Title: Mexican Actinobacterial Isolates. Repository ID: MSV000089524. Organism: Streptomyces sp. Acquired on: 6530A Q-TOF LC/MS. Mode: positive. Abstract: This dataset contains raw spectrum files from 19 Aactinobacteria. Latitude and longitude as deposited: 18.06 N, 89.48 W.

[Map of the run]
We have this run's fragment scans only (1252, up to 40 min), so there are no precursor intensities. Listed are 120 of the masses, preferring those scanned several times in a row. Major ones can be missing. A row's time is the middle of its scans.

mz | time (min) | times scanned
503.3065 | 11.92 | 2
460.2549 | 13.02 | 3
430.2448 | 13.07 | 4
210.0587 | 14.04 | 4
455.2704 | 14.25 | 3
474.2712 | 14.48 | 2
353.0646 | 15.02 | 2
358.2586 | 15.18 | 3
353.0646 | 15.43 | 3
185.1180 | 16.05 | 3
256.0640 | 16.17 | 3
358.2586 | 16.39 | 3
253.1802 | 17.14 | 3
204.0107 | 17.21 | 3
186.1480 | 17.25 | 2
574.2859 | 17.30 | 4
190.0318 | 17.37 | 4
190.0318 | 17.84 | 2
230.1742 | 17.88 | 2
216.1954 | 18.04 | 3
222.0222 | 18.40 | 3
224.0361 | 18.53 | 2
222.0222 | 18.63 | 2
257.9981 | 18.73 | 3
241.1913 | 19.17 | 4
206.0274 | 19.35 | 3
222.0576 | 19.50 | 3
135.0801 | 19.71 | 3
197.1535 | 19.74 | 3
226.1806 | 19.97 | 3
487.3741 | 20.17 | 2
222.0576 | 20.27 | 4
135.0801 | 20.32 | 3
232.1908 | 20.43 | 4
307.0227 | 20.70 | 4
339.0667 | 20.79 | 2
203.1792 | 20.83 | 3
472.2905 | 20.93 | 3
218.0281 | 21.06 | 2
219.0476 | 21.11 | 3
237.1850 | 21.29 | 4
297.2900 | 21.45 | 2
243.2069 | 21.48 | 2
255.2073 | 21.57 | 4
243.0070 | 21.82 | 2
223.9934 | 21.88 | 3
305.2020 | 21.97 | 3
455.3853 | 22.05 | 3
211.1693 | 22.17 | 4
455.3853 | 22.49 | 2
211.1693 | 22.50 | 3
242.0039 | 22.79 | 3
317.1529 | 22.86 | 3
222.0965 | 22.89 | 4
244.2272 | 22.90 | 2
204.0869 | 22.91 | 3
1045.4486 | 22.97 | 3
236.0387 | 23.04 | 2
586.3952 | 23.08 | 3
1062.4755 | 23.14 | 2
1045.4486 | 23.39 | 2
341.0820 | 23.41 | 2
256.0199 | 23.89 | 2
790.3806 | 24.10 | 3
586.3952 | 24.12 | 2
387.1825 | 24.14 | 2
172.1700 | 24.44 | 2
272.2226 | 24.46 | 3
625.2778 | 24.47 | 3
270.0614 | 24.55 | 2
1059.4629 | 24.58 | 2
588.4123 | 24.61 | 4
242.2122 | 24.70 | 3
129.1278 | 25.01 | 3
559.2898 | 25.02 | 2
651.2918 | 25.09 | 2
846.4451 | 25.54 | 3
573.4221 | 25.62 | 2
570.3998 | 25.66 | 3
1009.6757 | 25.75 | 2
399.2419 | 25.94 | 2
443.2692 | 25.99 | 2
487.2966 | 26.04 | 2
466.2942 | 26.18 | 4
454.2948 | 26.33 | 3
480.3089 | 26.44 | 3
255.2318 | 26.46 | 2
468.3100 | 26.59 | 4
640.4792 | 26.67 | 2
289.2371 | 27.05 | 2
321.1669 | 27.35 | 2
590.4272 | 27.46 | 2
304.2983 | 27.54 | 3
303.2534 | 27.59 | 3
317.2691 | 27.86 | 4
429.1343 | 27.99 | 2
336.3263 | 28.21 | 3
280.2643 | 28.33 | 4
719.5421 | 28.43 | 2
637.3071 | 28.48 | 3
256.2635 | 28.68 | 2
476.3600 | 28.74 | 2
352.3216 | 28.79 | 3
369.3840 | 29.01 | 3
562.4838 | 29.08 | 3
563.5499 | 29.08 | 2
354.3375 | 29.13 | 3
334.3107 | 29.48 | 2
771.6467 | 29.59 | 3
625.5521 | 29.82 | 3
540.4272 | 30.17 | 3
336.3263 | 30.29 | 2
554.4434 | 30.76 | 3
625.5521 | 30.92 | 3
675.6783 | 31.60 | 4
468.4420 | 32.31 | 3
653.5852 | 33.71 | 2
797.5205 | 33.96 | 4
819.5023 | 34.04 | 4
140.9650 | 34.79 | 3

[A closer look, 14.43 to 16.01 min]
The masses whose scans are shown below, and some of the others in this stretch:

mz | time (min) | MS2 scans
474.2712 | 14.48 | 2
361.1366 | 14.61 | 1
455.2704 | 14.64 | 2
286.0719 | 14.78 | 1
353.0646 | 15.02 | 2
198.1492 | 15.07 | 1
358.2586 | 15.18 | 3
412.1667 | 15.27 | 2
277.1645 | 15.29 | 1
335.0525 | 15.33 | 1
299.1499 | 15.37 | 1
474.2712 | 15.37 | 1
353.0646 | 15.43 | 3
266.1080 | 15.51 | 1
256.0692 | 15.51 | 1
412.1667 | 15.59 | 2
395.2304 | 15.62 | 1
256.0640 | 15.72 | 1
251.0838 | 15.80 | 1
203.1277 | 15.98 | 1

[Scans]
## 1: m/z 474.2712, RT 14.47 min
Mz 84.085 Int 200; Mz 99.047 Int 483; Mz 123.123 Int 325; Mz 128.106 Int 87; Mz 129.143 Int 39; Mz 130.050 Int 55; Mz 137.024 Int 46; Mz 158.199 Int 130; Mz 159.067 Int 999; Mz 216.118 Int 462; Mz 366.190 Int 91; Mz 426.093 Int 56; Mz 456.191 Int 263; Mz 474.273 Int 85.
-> Best ion formula, uncertain: C24H36N5O5+. This scan alone may not settle the call. Much of the strong signal is not assigned to this ion.

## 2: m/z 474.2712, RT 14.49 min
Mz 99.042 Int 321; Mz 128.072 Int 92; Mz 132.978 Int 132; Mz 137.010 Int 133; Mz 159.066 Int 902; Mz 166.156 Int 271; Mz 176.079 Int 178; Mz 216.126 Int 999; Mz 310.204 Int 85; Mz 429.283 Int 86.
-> Likely formula C24H35N5O5 ([M+H]+, ion C24H36N5O5+). This scan alone may not settle the call. Estimated probability 0.81.
Annotated peaks:
137.010 C4HN4O2+
128.072 C6H10NO2+
Ranked candidates for C24H35N5O5 [M+H]+:
CC(C)CC(NC(=O)C(Cc1c[nH]c2ccccc12)NC(=O)CN)C(=O)NC(C(=O)O)C(C)C (in silico) (0.08)
CCC(C)C(NC(=O)C(Cc1c[nH]c2ccccc12)NC(=O)CN)C(=O)NC(C(=O)O)C(C)C (in silico) (0.03)
none of these (0.89)

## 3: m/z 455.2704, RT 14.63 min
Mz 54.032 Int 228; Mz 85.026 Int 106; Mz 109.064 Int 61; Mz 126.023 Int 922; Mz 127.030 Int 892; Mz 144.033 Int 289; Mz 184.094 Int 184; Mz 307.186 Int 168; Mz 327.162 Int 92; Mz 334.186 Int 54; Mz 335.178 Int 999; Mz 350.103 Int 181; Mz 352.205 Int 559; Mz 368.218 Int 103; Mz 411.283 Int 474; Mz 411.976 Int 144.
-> Mass differences fit CO2 to 411.283. Low-mass fragments fit 54.032 C3H4N+.

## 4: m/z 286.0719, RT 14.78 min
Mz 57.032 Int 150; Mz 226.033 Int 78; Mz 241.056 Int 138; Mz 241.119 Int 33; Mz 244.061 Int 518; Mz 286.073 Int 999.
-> Mass differences fit C2H2O to 244.061. Low-mass fragments fit 57.032 C3H5O+.

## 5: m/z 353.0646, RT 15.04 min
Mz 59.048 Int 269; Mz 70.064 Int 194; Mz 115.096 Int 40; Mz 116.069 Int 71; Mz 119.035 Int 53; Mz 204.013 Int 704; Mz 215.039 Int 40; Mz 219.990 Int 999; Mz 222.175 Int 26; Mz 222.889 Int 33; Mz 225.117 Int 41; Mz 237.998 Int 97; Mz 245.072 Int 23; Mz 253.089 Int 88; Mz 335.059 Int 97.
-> Low-mass fragments fit 116.069 C5H10NO2+, 70.064 C4H8N+, 59.048 C3H7O+. Commonly read as 70.064 (proline immonium), though other structures fit. Candidate ion formulas, none certain: C11H17N2O9S+ 0.29.

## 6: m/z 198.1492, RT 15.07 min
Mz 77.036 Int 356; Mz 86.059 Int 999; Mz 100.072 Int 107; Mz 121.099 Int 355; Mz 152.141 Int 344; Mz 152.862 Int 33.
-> Composition C11H20NO2+; not identified further. Estimated probability 0.96.
Annotated peaks:
152.141 C10H18N+ (loss of CH2O2)
86.059 C4H8NO+

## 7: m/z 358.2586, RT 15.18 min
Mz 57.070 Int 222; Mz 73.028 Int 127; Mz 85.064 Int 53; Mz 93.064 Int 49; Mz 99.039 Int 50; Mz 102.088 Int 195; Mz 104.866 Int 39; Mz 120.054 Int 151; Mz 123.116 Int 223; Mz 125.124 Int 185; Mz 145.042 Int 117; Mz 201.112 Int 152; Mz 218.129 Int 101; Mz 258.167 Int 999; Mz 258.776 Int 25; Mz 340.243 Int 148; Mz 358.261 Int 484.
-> Best ion formula, uncertain: C19H36NO5+. Estimated probability 0.53.
Annotated peaks:
358.261 precursor
258.167 C13H24NO4+
201.112 C10H17O4+
123.116 C9H15+
85.064 C5H9O+
73.028 C3H5O2+
57.070 C4H9+
Ranked candidates for C19H35NO5 [M+H]+:
CCC(CC)(C(=O)OC)C(=O)OCCN1C(C)(C)CC(O)CC1(C)C (0.35)
none of these (0.65)

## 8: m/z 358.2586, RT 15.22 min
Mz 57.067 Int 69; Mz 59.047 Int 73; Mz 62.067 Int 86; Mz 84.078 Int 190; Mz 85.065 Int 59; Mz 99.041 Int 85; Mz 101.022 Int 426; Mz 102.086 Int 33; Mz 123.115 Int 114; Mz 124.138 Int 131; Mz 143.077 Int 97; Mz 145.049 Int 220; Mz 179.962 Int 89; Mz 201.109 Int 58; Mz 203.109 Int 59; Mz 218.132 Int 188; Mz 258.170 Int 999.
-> Likely formula C19H35NO5 ([M+H]+, ion C19H36NO5+). Estimated probability 0.82.
Annotated peaks:
258.170 C13H24NO4+
145.049 C6H9O4+
123.115 C9H15+
101.022 C4H5O3+
85.065 C5H9O+
Ranked candidates for C19H35NO5 [M+H]+:
CCC(CC)(C(=O)OC)C(=O)OCCN1C(C)(C)CC(O)CC1(C)C (0.46)
none of these (0.54)

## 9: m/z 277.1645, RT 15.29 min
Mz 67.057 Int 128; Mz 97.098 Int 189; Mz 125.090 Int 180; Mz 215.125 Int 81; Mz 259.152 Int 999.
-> Likely formula C13H24O6 ([M+H]+, ion C13H25O6+). This scan alone may not settle the call. Estimated probability 0.88.
Annotated peaks:
259.152 C13H23O5+ (loss of H2O)
Ranked candidates for C13H24O6 [M+H]+:
bis(2-hydroxyethyl) nonanedioate, O=C(CCCCCCCC(=O)OCCO)OCCO (0.39)
9-[2-(2-hydroxyethoxy)ethoxy]-9-oxononanoic acid, O=C(O)CCCCCCCC(=O)OCCOCCO (0.08)
none of these (0.53)

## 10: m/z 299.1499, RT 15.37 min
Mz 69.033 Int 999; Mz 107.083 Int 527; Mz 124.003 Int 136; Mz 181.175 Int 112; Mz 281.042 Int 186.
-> Likely formula C13H24O6 ([M+Na]+, ion C13H24NaO6+). This ion alone may not settle the call. Estimated probability 0.84.

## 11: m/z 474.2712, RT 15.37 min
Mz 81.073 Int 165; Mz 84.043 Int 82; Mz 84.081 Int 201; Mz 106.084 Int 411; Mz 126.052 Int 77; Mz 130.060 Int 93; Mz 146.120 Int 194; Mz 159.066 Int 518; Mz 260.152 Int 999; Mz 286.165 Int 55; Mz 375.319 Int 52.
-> Low-mass fragments fit 106.084 C4H12NO2+, 84.081 C5H10N+. Commonly read as 84.081 (lysine or pipecolate immonium), though other structures fit.

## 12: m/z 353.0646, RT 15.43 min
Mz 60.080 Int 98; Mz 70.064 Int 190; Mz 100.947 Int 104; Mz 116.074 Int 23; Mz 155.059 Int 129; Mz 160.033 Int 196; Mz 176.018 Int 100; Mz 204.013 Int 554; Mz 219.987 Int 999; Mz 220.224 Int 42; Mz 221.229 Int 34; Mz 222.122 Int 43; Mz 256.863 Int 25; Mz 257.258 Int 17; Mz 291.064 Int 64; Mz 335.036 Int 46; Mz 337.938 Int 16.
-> Low-mass fragments fit 70.064 C4H8N+, 60.080 C3H10N+. Commonly read as 70.064 (proline immonium), though other structures fit. Candidate ion formulas, none certain: C11H17N2O9S+ 0.22.

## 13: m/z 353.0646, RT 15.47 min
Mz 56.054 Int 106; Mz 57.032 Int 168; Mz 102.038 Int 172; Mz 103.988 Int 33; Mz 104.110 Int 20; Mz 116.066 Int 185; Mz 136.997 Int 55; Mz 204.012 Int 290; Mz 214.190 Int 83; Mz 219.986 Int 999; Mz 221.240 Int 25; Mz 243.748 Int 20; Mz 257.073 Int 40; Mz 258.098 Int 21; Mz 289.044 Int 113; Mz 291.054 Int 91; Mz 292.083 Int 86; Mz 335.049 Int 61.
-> Low-mass fragments fit 57.032 C3H5O+. Candidate ion formulas, none certain: C11H17N2O9S+ 0.10.

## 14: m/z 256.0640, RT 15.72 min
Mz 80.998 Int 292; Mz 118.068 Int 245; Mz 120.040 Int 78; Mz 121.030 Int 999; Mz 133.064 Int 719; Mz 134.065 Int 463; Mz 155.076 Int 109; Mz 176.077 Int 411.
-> Candidate ion formulas, none certain: C11H14NO4S+ 0.64. The first would be C11H13NO4S as [M+H]+. Under C11H14NO4S+: fragment formulas: 133.064 C9H9O+, 80.998 C4HO2+.

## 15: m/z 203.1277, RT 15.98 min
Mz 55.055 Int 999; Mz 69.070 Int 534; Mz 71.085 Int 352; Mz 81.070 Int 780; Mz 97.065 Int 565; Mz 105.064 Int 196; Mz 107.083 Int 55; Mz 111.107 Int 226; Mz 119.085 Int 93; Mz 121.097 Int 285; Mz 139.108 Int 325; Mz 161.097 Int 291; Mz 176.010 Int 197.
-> Likely formula C10H18O4 ([M+H]+, ion C10H19O4+). Estimated probability 0.87.
Annotated peaks:
119.085 C9H11+
97.065 C6H9O+
81.070 C6H9+
71.085 C5H11+
69.070 C5H9+
55.055 C4H7+
Ranked candidates for C10H18O4 [M+H]+:
Sebacic acid, O=C(O)CCCCCCCCC(=O)O (0.16)
none of these (0.84)

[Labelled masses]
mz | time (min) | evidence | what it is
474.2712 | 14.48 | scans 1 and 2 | probably C24H35N5O5 [M+H]+
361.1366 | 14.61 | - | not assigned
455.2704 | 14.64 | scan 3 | not assigned
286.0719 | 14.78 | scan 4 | not assigned
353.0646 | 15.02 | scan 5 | not assigned
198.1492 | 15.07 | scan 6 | C11H20NO2+
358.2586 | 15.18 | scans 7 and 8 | probably C19H35NO5 [M+H]+
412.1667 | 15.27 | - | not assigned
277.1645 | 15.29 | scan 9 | probably C13H24O6 [M+H]+
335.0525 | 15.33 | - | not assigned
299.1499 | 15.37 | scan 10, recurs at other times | probably C13H24O6 [M+Na]+ (perhaps background, or a peak's tail)
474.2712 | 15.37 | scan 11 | not assigned
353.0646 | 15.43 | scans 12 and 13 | not assigned
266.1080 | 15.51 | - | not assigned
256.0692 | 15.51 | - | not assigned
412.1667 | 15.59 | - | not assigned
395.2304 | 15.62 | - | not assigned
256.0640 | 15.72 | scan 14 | not assigned
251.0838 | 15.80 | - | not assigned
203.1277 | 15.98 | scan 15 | probably C10H18O4 [M+H]+